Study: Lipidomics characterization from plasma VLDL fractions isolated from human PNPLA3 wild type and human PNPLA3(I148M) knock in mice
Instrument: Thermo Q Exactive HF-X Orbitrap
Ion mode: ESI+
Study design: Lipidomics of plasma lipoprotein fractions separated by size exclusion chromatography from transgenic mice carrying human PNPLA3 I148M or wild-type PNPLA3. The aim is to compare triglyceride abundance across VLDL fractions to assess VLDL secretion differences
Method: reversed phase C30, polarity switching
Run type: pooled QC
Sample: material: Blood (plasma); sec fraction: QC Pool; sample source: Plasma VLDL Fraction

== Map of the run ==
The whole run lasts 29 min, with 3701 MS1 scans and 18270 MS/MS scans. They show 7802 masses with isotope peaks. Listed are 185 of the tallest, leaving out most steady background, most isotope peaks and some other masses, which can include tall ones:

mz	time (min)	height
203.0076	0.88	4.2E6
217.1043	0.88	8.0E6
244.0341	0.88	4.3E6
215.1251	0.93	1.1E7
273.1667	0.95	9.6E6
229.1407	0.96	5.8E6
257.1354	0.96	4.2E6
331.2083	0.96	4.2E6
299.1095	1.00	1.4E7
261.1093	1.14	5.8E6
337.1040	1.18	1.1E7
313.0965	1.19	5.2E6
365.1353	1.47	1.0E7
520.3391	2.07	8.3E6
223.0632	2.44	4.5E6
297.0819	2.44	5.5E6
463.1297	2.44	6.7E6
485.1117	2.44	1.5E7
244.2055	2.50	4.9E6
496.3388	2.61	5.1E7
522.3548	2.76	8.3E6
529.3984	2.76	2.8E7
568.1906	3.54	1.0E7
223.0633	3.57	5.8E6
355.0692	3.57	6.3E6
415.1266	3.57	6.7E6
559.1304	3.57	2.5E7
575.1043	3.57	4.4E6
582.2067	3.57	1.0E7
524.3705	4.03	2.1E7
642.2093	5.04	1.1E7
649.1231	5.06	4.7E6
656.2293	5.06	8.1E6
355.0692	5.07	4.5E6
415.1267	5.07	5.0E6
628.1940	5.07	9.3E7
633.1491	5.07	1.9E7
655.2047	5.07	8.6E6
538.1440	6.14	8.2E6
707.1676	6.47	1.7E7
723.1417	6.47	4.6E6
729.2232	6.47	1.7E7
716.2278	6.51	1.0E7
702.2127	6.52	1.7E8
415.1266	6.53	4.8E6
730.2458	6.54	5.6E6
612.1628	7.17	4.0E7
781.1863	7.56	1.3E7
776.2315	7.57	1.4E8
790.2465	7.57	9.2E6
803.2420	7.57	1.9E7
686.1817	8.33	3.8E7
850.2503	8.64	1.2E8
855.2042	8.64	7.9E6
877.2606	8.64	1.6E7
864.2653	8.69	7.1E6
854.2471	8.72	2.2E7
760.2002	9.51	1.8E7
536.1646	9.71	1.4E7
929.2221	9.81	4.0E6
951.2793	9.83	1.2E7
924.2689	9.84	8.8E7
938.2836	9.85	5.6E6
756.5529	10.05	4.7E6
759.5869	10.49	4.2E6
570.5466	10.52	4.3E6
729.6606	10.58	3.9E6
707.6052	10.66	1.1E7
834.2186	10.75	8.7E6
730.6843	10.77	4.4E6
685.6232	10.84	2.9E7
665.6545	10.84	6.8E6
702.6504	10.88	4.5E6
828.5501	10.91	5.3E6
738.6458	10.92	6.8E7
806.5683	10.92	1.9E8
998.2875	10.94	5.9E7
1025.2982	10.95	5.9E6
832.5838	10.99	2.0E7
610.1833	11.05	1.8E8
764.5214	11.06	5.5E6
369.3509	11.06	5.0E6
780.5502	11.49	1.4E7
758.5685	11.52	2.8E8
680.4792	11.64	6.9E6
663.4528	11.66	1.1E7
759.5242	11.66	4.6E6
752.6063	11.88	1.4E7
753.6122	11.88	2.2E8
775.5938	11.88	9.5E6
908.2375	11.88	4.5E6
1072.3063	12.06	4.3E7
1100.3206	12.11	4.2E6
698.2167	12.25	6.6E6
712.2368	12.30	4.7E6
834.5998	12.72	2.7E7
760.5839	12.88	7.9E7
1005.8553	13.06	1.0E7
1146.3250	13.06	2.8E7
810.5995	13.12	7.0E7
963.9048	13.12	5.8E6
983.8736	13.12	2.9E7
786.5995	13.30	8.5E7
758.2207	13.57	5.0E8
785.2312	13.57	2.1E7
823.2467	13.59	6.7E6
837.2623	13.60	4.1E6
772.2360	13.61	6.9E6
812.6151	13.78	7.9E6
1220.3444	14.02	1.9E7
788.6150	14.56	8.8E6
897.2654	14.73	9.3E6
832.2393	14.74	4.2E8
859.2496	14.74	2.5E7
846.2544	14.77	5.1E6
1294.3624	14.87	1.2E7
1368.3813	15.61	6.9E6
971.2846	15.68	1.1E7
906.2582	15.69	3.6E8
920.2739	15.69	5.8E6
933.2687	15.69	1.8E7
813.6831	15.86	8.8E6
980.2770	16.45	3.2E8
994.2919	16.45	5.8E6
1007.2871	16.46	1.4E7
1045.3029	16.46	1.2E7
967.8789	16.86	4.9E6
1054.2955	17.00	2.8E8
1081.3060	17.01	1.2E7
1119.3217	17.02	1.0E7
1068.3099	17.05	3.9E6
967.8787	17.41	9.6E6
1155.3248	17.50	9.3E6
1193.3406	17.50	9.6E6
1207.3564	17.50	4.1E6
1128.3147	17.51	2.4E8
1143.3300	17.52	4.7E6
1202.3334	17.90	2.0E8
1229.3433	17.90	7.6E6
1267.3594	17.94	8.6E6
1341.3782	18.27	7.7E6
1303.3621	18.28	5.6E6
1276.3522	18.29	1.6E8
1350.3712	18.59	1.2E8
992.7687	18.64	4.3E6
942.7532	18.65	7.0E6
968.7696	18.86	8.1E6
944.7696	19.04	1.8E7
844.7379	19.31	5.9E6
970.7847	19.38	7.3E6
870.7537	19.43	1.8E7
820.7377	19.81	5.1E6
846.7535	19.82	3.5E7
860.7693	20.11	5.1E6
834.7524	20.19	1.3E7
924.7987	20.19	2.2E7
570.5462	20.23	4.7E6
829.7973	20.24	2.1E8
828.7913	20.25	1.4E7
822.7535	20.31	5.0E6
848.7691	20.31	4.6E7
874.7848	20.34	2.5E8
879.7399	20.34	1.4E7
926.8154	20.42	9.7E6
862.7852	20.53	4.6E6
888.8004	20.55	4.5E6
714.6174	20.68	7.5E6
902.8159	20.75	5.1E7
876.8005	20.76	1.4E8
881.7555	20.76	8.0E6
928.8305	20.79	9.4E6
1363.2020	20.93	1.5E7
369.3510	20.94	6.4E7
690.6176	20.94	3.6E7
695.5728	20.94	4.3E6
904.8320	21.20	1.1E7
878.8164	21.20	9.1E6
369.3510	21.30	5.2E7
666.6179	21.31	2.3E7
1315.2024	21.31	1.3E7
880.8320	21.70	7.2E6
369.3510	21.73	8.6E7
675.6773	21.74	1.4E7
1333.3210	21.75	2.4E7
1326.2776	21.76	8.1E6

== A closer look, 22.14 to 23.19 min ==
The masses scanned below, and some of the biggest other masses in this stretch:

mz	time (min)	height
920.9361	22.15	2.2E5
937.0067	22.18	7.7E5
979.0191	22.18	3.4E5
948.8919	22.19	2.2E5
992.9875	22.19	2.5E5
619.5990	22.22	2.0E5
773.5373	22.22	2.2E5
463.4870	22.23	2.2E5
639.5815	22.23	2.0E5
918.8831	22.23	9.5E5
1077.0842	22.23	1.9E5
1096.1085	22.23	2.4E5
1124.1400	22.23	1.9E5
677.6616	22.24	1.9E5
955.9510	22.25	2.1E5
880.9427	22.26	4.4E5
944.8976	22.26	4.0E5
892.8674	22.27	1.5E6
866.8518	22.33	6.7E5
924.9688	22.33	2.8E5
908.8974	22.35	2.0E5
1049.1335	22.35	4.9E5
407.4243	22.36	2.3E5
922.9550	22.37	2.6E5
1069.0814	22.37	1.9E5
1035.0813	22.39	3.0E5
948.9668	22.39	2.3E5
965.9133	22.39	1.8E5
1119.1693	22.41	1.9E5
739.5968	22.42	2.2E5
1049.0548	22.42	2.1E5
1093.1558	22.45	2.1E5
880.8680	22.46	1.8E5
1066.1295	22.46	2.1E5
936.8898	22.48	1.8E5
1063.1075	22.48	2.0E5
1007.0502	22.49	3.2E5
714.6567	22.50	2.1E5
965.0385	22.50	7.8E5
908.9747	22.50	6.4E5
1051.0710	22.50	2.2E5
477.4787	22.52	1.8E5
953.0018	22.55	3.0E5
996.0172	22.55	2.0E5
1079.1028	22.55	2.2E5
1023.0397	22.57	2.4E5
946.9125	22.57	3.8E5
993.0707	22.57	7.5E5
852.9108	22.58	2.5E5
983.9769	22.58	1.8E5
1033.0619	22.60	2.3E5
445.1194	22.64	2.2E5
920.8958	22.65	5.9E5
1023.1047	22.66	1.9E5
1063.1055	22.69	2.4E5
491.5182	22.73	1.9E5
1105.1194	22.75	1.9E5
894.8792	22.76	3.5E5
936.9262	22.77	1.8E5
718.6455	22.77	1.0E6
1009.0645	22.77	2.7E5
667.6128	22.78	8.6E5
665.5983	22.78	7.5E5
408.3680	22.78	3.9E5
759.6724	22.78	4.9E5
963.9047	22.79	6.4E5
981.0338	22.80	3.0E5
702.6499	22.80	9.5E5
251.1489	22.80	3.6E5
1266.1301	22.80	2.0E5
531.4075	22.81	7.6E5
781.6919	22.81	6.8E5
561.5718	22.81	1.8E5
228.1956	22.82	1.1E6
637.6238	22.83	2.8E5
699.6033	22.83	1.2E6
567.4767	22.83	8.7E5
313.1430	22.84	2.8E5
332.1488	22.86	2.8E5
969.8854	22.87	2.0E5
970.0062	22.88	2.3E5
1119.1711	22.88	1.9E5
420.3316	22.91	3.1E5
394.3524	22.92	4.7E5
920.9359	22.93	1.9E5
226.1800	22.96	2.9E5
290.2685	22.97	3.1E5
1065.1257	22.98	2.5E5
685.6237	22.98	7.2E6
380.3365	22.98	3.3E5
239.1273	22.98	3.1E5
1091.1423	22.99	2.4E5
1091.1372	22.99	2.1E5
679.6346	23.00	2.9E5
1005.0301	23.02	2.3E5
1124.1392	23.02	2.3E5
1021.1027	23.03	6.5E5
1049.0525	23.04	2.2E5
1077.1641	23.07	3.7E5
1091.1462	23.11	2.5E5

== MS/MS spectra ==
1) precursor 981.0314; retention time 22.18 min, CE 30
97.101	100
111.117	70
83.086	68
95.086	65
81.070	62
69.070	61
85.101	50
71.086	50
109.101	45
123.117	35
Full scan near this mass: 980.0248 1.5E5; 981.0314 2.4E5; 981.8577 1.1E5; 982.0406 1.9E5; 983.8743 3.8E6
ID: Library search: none. Formula: undetermined. Low-mass fragments fit 123.117 C9H15+, 111.117 C8H15+, 109.101 C8H13+, 97.101 C7H13+, 95.086 C7H11+, 85.101 C6H13+, 83.086 C6H11+, 81.070 C6H9+, 71.086 C5H11+, 69.070 C5H9+.

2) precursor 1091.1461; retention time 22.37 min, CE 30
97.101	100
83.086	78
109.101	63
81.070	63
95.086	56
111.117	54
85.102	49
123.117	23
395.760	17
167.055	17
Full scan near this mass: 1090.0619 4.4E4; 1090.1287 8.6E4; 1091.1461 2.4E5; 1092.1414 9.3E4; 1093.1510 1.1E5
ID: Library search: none. Formula: undetermined. Low-mass fragments fit 123.117 C9H15+, 111.117 C8H15+, 109.101 C8H13+, 97.101 C7H13+, 95.086 C7H11+, 85.102 C6H13+, 83.086 C6H11+, 81.070 C6H9+.

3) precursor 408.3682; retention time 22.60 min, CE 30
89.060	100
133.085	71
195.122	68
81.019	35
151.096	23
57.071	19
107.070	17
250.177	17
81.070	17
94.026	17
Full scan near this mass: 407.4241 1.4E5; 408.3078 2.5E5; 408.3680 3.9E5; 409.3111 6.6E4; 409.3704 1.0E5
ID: C22H50NO5+; most likely C22H46O5 as [M+NH4]+. No structure assigned. Class: Organooxygen compounds. A better scan would help confirm this.
Ranked candidates for C22H46O5 [M+NH4]+:
0.24 2-[2-[2-(2-tetradecoxyethoxy)ethoxy]ethoxy]ethanol, CCCCCCCCCCCCCCOCCOCCOCCOCCO
0.76 other
Peaks:
195.122 = C8H19O5+
151.096 = C6H15O4+
107.070 = C4H11O3+
81.070 = C6H9+
57.071 = C4H9+

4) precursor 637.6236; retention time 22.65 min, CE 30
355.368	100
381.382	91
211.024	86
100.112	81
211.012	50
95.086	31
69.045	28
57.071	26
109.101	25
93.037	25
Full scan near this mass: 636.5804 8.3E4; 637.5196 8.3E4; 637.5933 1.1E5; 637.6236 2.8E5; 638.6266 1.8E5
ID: C40H81N2O3+; most likely C40H80N2O3 as [M+H]+. No structure assigned.
Peaks:
355.368 = C22H47N2O+
109.101 = C8H13+
100.112 = C6H14N+
95.086 = C7H11+
69.045 = C3H5N2+
57.071 = C4H9+

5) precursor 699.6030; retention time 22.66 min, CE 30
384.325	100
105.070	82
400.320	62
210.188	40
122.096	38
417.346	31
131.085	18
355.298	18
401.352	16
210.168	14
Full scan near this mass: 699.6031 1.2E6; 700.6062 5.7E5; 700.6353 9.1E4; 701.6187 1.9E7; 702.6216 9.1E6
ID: Tentative composition C44H79N2O4+.
Ranked candidates for C44H78N2O4 [M+H]+:
0.15 CCCCCCC(O)CC=CCCCCCCCC(=O)NCc1cccc(CNC(=O)CCCCCCCCCCC(O)CCCCCC)c1 (in silico)
0.85 other
Peaks:
401.352 = C26H45N2O+
400.320 = C26H42NO2+
131.085 = C10H11+
122.096 = C8H12N+
105.070 = C8H9+

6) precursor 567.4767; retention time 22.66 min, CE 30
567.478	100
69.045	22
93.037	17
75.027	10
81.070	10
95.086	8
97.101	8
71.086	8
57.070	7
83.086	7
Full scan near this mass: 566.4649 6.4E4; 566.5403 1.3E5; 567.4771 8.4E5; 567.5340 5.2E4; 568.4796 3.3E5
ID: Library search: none. Formula: undetermined. Low-mass fragments fit 97.101 C7H13+, 95.086 C7H11+, 83.086 C6H11+, 81.070 C6H9+, 71.086 C5H11+, 69.045 C3H5N2+.

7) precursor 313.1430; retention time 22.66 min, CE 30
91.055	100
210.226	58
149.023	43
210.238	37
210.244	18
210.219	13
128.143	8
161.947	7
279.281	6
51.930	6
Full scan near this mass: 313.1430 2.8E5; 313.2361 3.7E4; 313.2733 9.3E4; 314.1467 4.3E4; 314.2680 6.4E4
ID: Tentatively Benzyl butyl phthalate, CCCCOC(=O)c1ccccc1C(=O)OCc1ccccc1 or a related isomer (C19H20O4, [M+H]+). Class: Benzene and substituted derivatives.
Peaks:
149.023 = C8H5O3+
91.055 = C7H7+

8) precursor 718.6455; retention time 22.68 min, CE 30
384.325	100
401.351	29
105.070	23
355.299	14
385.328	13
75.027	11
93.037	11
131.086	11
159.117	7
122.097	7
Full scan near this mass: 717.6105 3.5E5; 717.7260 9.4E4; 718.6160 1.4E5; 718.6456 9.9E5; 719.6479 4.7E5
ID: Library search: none. Tentative formulas, best first: C42H89NO5P+, score 0.25. Low-mass fragments fit 159.117 C12H15+, 131.086 C10H11+, 122.097 C8H12N+, 105.070 C8H9+.

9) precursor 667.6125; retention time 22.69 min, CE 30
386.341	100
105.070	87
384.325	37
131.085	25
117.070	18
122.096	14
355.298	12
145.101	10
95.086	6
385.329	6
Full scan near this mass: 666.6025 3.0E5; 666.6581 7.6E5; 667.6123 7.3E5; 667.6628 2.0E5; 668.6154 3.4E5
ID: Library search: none. Formula: undetermined. Low-mass fragments fit 145.101 C11H13+, 131.085 C10H11+, 122.096 C8H12N+, 117.070 C9H9+, 105.070 C8H9+, 95.086 C7H11+.

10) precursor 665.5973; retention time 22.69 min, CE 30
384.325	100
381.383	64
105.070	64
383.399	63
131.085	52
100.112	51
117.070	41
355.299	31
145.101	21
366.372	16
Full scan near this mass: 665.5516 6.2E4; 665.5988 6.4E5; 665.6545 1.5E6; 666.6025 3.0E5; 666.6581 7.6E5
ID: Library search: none. Formula: undetermined. Low-mass fragments fit 145.101 C11H13+, 131.085 C10H11+, 117.070 C9H9+, 105.070 C8H9+, 100.112 C6H14N+. The spectrum may be mixed.

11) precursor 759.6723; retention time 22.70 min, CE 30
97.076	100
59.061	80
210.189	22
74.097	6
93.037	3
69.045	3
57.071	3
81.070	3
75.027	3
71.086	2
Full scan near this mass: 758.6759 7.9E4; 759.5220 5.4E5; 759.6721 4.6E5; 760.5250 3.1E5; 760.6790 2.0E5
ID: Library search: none. Formula: undetermined. Low-mass fragments fit 97.076 C5H9N2+, 74.097 C4H12N+. The spectrum may be mixed.

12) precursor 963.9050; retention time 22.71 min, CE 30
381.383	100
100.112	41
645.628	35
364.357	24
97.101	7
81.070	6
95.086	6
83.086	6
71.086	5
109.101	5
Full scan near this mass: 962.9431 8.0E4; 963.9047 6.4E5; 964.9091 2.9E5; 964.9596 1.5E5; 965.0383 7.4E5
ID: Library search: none. Formula: undetermined. Low-mass fragments fit 100.112 C6H14N+, 97.101 C7H13+, 95.086 C7H11+, 83.086 C6H11+, 81.070 C6H9+, 71.086 C5H11+.

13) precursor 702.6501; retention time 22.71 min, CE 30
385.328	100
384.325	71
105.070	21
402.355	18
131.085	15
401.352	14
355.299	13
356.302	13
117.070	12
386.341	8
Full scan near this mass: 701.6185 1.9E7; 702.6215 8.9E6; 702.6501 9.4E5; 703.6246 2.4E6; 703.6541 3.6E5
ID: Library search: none. Formula: undetermined. Low-mass fragments fit 131.085 C10H11+, 117.070 C9H9+, 105.070 C8H9+. The spectrum may be mixed.

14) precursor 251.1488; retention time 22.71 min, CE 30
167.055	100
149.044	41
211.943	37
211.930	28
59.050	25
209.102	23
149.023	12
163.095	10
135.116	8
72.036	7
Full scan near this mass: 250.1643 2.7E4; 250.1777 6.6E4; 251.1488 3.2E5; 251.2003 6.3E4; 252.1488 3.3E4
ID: Likely siloxane background ion.

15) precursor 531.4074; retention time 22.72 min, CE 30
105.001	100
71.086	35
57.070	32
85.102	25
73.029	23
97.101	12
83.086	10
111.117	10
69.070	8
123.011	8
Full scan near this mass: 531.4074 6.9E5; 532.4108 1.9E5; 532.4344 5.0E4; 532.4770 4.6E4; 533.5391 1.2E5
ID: Likely CCCCCCCCCCCCOC(=O)CCSCCC(=O)OCCCCCCC(O)CCCCC or a close isomer (C30H58O5S, [M+H]+). Class: Carboxylic acids and derivatives.
Peaks:
123.011 = C3H7O3S+
111.117 = C8H15+
105.001 = C3H5O2S+
97.101 = C7H13+
85.102 = C6H13+
83.086 = C6H11+
73.029 = C3H5O2+
71.086 = C5H11+
69.070 = C5H9+
57.070 = C4H9+

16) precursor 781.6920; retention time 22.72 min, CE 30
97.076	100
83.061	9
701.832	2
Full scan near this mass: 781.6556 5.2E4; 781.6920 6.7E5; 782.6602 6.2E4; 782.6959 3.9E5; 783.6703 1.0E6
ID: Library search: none. Formula: undetermined. Low-mass fragments fit 97.076 C5H9N2+, 83.061 C4H7N2+.

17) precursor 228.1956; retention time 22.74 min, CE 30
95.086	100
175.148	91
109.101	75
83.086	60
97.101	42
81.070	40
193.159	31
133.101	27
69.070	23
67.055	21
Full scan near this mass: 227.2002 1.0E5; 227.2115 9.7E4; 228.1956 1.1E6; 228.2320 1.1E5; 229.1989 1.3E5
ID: Ion formula C13H26NO2+; adduct and structure open. Class: Fatty Acyls.
Peaks:
193.159 = C13H21O+ loss of H2O + NH3
175.148 = C13H19+ loss of 2 H2O + NH3
133.101 = C10H13+
109.101 = C8H13+
97.101 = C7H13+
95.086 = C7H11+
83.086 = C6H11+
81.070 = C6H9+
69.070 = C5H9+
67.055 = C5H7+

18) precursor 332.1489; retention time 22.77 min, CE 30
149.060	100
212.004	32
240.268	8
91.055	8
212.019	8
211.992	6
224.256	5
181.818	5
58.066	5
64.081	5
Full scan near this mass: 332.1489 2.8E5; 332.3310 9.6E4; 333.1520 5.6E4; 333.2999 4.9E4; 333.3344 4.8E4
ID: Ion formula C18H22NO5+; adduct and structure open.
Peaks:
149.060 = C9H9O2+
91.055 = C7H7+

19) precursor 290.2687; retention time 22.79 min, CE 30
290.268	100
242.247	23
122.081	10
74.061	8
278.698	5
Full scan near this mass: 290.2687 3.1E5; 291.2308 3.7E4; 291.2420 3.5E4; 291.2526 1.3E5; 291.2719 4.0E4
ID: Ion formula C16H36NO3+; adduct and structure open.
Peaks:
290.268 = C16H36NO3+ precursor
242.247 = C15H32NO+ loss of CH4O2
122.081 = C4H12NO3+
74.061 = C3H8NO+

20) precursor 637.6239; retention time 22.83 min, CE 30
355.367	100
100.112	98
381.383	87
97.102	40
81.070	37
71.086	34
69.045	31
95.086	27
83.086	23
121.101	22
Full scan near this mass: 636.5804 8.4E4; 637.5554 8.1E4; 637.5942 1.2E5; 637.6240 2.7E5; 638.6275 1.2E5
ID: C40H81N2O3+; most likely C40H80N2O3 as [M+H]+. No structure assigned. Class: Fatty Acyls.
Peaks:
121.101 = C9H13+
100.112 = C6H14N+
97.102 = C7H13+
95.086 = C7H11+
83.086 = C6H11+
81.070 = C6H9+
71.086 = C5H11+
69.045 = C3H5N2+

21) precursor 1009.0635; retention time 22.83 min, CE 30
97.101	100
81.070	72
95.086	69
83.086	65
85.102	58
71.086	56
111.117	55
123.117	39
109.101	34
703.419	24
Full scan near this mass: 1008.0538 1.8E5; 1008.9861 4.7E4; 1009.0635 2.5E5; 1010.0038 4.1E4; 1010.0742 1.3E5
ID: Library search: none. Formula: undetermined. Low-mass fragments fit 123.117 C9H15+, 111.117 C8H15+, 109.101 C8H13+, 97.101 C7H13+, 95.086 C7H11+, 85.102 C6H13+, 83.086 C6H11+, 81.070 C6H9+, 71.086 C5H11+.

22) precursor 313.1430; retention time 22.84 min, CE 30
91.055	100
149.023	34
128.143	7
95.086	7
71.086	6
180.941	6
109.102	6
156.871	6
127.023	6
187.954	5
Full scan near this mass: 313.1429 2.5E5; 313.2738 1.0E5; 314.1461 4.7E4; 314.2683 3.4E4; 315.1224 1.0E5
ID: Ion formula C19H21O4+; adduct and structure open. Class: Benzene and substituted derivatives.
Peaks:
149.023 = C8H5O3+
109.102 = C8H13+
95.086 = C7H11+
91.055 = C7H7+
71.086 = C5H11+

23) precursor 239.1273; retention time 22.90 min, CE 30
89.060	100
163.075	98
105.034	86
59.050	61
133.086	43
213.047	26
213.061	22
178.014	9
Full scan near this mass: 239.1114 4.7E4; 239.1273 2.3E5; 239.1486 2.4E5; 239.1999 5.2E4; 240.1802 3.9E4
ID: C13H19O4+; most likely C13H18O4 as [M+H]+. No structure assigned.
Ranked candidates for C13H18O4 [M+H]+:
0.14 2-[2-(2-methoxyethoxy)ethoxy]-1-phenylethanone, COCCOCCOCC(=O)c1ccccc1
0.09 1-(2-hydroxypropoxy)propan-2-yl benzoate, CC(O)COCC(C)OC(=O)c1ccccc1
0.77 other
Peaks:
163.075 = C10H11O2+ loss of C3H8O2
133.086 = C6H13O3+
105.034 = C7H5O+
89.060 = C4H9O2+
59.050 = C3H7O+

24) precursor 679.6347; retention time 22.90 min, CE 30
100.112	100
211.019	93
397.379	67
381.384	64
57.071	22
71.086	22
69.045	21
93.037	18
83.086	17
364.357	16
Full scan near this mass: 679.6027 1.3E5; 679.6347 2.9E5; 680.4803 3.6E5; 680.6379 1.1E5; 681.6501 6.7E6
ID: Ion formula C42H83N2O4+; adduct and structure open.
Peaks:
397.379 = C24H49N2O2+
381.384 = C24H49N2O+
100.112 = C6H14N+
83.086 = C6H11+
71.086 = C5H11+
69.045 = C3H5N2+
57.071 = C4H9+

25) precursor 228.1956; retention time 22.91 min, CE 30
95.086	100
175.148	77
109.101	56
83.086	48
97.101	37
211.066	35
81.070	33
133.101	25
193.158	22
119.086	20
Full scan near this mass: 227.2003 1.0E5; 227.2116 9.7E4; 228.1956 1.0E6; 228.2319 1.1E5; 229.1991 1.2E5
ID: Ion formula C13H26NO2+; adduct and structure open. Class: Fatty Acyls.
Peaks:
193.158 = C13H21O+ loss of H2O + NH3
175.148 = C13H19+ loss of 2 H2O + NH3
133.101 = C10H13+
119.086 = C9H11+
109.101 = C8H13+
97.101 = C7H13+
95.086 = C7H11+
83.086 = C6H11+
81.070 = C6H9+

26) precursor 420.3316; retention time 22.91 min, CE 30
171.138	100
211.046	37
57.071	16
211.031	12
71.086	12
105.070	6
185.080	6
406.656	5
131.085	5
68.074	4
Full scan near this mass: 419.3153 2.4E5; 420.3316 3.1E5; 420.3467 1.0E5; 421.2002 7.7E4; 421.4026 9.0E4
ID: Likely Triethylene glycol bis(2-ethylhexanoate), CCCCC(CC)C(=O)OCCOCCOCCOC(=O)C(CC)CCCC or a close isomer (C22H42O6, [M+NH4]+).
Ranked candidates for C22H42O6 [M+NH4]+:
0.25 Triethylene glycol bis(2-ethylhexanoate), CCCCC(CC)C(=O)OCCOCCOCCOC(=O)C(CC)CCCC
0.03 2-[2-(2-octanoyloxyethoxy)ethoxy]ethyl octanoate, CCCCCCCC(=O)OCCOCCOCCOC(=O)CCCCCCC
0.03 CCCC(CCC)C(=O)OCCOCCOCCOC(=O)C(CCC)CCC (in silico)
0.69 other
Peaks:
185.080 = C9H13O4+
171.138 = C10H19O2+
131.085 = C10H11+
105.070 = C8H9+
71.086 = C5H11+
57.071 = C4H9+

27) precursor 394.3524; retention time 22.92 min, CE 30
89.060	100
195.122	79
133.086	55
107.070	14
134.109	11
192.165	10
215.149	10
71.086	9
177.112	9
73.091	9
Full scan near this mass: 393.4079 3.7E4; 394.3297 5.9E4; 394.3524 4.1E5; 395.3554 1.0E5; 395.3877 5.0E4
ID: C21H48NO5+; most likely C21H44O5 as [M+NH4]+. No structure assigned. Class: Organooxygen compounds.
Ranked candidates for C21H44O5 [M+NH4]+:
0.09 2-[2-[2-(2-tridecoxyethoxy)ethoxy]ethoxy]ethanol, CCCCCCCCCCCCCOCCOCCOCCOCCO
0.06 2-[2-[2-(2-tridecan-7-yloxyethoxy)ethoxy]ethoxy]ethanol, CCCCCCC(CCCCCC)OCCOCCOCCOCCO
0.04 CCCCCCCCCCCC(C)OCCOCCOCCOCCO (in silico)
0.81 other
Peaks:
195.122 = C8H19O5+
134.109 = C10H14+•
107.070 = C4H11O3+
71.086 = C5H11+

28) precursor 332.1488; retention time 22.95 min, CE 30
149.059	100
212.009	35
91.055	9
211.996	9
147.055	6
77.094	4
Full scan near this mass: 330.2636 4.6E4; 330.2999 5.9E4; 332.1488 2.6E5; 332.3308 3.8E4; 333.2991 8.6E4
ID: Ion formula C18H22NO5+; adduct and structure open.
Peaks:
149.059 = C9H9O2+
91.055 = C7H7+

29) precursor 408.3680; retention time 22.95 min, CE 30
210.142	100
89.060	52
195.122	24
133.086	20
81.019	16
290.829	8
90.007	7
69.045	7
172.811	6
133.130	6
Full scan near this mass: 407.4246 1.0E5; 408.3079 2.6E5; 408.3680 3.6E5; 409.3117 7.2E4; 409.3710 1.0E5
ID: Tentative composition C22H50NO5+. The call may need more than this one scan.
Ranked candidates for C22H46O5 [M+NH4]+:
0.19 2-[2-[2-(2-tetradecoxyethoxy)ethoxy]ethoxy]ethanol, CCCCCCCCCCCCCCOCCOCCOCCOCCO
0.81 other
Peaks:
195.122 = C8H19O5+

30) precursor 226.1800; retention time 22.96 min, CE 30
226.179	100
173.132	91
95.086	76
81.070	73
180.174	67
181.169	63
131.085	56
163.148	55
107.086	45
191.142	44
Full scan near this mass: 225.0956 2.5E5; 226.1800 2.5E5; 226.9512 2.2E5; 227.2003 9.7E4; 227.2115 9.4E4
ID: Ion formula C13H24NO2+; adduct and structure open.
Peaks:
226.179 = C13H24NO2+ precursor
180.174 = C12H22N+ loss of CH2O2
173.132 = C13H17+ loss of 2 H2O + NH3
163.148 = C12H19+ loss of CH5NO2
131.085 = C10H11+
107.086 = C8H11+
95.086 = C7H11+
81.070 = C6H9+

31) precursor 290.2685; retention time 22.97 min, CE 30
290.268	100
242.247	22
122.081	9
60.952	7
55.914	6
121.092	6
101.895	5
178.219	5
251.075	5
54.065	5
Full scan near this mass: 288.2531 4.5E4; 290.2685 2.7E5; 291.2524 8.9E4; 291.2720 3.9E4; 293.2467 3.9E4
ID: Ion formula C16H36NO3+; adduct and structure open.

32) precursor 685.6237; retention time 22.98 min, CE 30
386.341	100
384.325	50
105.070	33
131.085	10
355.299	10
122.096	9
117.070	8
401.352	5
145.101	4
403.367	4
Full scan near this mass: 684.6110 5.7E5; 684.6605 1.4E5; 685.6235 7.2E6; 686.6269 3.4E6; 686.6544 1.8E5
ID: Tentative composition C44H81N2O3+.

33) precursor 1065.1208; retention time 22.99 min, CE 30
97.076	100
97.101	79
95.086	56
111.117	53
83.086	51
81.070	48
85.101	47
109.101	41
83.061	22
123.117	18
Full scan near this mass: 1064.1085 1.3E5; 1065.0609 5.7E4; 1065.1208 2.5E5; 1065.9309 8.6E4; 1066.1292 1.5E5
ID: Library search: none. Formula: undetermined. Low-mass fragments fit 123.117 C9H15+, 111.117 C8H15+, 109.101 C8H13+, 97.101 C7H13+, 97.076 C5H9N2+, 95.086 C7H11+, 85.101 C6H13+, 83.086 C6H11+, 83.061 C4H7N2+, 81.070 C6H9+.

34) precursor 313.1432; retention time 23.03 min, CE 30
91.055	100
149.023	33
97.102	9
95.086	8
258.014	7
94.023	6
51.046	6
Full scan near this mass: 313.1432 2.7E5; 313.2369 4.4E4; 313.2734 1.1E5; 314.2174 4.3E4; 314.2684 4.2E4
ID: Ion formula C19H21O4+; adduct and structure open. Class: Benzene and substituted derivatives.
Peaks:
149.023 = C8H5O3+
97.102 = C7H13+
95.086 = C7H11+
91.055 = C7H7+

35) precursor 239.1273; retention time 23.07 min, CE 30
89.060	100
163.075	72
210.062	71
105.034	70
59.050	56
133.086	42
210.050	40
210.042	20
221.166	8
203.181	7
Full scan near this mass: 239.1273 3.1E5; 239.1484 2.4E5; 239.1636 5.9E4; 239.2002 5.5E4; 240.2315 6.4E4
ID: C13H19O4+; most likely C13H18O4 as [M+H]+. No structure assigned. Class: Benzene and substituted derivatives.
Peaks:
163.075 = C10H11O2+ loss of C3H8O2
133.086 = C6H13O3+
105.034 = C7H5O+
89.060 = C4H9O2+
59.050 = C3H7O+

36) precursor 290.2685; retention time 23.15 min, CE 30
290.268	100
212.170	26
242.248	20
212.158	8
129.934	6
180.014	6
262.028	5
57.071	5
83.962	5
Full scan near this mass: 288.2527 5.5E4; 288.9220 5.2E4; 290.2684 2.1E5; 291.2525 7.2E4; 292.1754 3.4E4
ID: Tentative composition C16H36NO3+.

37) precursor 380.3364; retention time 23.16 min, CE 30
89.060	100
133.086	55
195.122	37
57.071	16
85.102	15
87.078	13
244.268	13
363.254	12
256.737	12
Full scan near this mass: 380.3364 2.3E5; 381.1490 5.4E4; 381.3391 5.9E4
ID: Tentatively 3,6,9,12-Tetraoxatetracosan-1-ol, CCCCCCCCCCCCOCCOCCOCCOCCO or a related isomer (C20H42O5, [M+NH4]+). Class: Organooxygen compounds.
Peaks:
195.122 = C8H19O5+
85.102 = C6H13+
57.071 = C4H9+

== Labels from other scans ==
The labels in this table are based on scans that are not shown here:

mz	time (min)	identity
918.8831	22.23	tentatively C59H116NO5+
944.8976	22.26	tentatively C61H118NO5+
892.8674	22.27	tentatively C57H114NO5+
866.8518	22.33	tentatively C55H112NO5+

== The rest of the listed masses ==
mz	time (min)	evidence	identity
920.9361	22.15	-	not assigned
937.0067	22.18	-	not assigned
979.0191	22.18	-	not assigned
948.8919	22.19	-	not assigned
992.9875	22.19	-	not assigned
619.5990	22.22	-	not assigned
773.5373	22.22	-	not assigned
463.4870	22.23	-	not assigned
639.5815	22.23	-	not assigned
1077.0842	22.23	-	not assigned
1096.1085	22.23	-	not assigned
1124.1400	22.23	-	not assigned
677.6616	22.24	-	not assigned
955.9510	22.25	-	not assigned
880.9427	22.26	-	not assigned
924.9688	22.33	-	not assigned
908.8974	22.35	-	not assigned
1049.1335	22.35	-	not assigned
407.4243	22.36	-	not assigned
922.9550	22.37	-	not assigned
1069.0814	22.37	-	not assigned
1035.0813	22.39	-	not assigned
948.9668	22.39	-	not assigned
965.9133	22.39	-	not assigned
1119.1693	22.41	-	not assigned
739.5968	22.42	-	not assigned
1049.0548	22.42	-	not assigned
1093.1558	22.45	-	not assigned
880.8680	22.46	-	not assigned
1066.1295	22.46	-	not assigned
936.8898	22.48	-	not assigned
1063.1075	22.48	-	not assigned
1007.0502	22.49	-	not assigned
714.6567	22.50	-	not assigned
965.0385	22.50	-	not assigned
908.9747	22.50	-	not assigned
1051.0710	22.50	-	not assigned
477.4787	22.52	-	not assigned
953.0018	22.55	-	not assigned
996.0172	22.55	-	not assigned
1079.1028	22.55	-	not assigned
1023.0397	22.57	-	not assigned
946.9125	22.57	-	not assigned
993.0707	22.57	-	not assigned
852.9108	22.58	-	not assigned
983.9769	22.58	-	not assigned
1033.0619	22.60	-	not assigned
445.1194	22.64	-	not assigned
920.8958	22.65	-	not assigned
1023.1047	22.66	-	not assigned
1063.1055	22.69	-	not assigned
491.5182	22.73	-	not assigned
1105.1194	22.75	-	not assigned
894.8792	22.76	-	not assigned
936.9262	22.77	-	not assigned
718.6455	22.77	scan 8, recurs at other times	not assigned (perhaps background, or a peak's tail)
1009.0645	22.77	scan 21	not assigned
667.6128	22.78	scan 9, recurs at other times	not assigned (perhaps background, or a peak's tail)
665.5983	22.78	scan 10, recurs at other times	not assigned (perhaps background, or a peak's tail)
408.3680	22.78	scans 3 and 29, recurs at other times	probably C22H46O5 [M+NH4]+ (perhaps background, or a peak's tail)
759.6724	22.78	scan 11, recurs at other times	not assigned (perhaps background, or a peak's tail)
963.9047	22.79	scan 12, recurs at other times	not assigned (perhaps background, or a peak's tail)
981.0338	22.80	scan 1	not assigned
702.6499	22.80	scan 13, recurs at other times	not assigned (perhaps background, or a peak's tail)
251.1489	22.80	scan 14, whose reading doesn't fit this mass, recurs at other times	not assigned (perhaps background, or a peak's tail)
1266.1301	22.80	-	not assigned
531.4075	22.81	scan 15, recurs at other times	likely CCCCCCCCCCCCOC(=O)CCSCCC(=O)OCCCCCCC(O)CCCCC or an isomer, C30H58O5S [M+H]+, usually a lab contaminant (perhaps background, or a peak's tail)
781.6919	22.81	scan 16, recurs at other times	not assigned (perhaps background, or a peak's tail)
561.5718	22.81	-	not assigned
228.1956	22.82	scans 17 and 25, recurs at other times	C13H26NO2+ (perhaps background, or a peak's tail)
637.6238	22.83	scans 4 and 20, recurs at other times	probably C40H80N2O3 [M+H]+ (perhaps background, or a peak's tail)
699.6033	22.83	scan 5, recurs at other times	tentatively C44H79N2O4+ (perhaps background, or a peak's tail)
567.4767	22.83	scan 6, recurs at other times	not assigned (perhaps background, or a peak's tail)
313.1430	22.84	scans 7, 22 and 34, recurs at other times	tentatively Benzyl butyl phthalate or an isomer, C19H20O4 [M+H]+, usually a lab contaminant (perhaps background, or a peak's tail)
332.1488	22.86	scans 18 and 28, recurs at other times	C18H22NO5+ (perhaps background, or a peak's tail)
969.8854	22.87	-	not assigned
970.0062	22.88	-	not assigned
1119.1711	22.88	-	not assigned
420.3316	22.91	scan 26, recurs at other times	likely Triethylene glycol bis(2-ethylhexanoate) or an isomer, C22H42O6 [M+NH4]+, usually a lab contaminant (perhaps background, or a peak's tail)
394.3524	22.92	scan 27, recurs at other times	probably C21H44O5 [M+NH4]+ (perhaps background, or a peak's tail)
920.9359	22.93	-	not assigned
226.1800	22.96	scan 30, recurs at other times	C13H24NO2+ (perhaps background, or a peak's tail)
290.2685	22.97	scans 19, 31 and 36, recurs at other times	C16H36NO3+ (perhaps background, or a peak's tail)
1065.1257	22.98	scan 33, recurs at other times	not assigned (perhaps background, or a peak's tail)
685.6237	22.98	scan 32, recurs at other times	tentatively C44H81N2O3+ (perhaps background, or a peak's tail)
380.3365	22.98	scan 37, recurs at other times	tentatively 3,6,9,12-Tetraoxatetracosan-1-ol or an isomer, C20H42O5 [M+NH4]+, usually a lab contaminant (perhaps background, or a peak's tail)
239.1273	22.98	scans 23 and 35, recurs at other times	probably C13H18O4 [M+H]+ (perhaps background, or a peak's tail)
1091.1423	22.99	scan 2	not assigned
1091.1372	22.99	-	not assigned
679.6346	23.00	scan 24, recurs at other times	C42H83N2O4+ (perhaps background, or a peak's tail)
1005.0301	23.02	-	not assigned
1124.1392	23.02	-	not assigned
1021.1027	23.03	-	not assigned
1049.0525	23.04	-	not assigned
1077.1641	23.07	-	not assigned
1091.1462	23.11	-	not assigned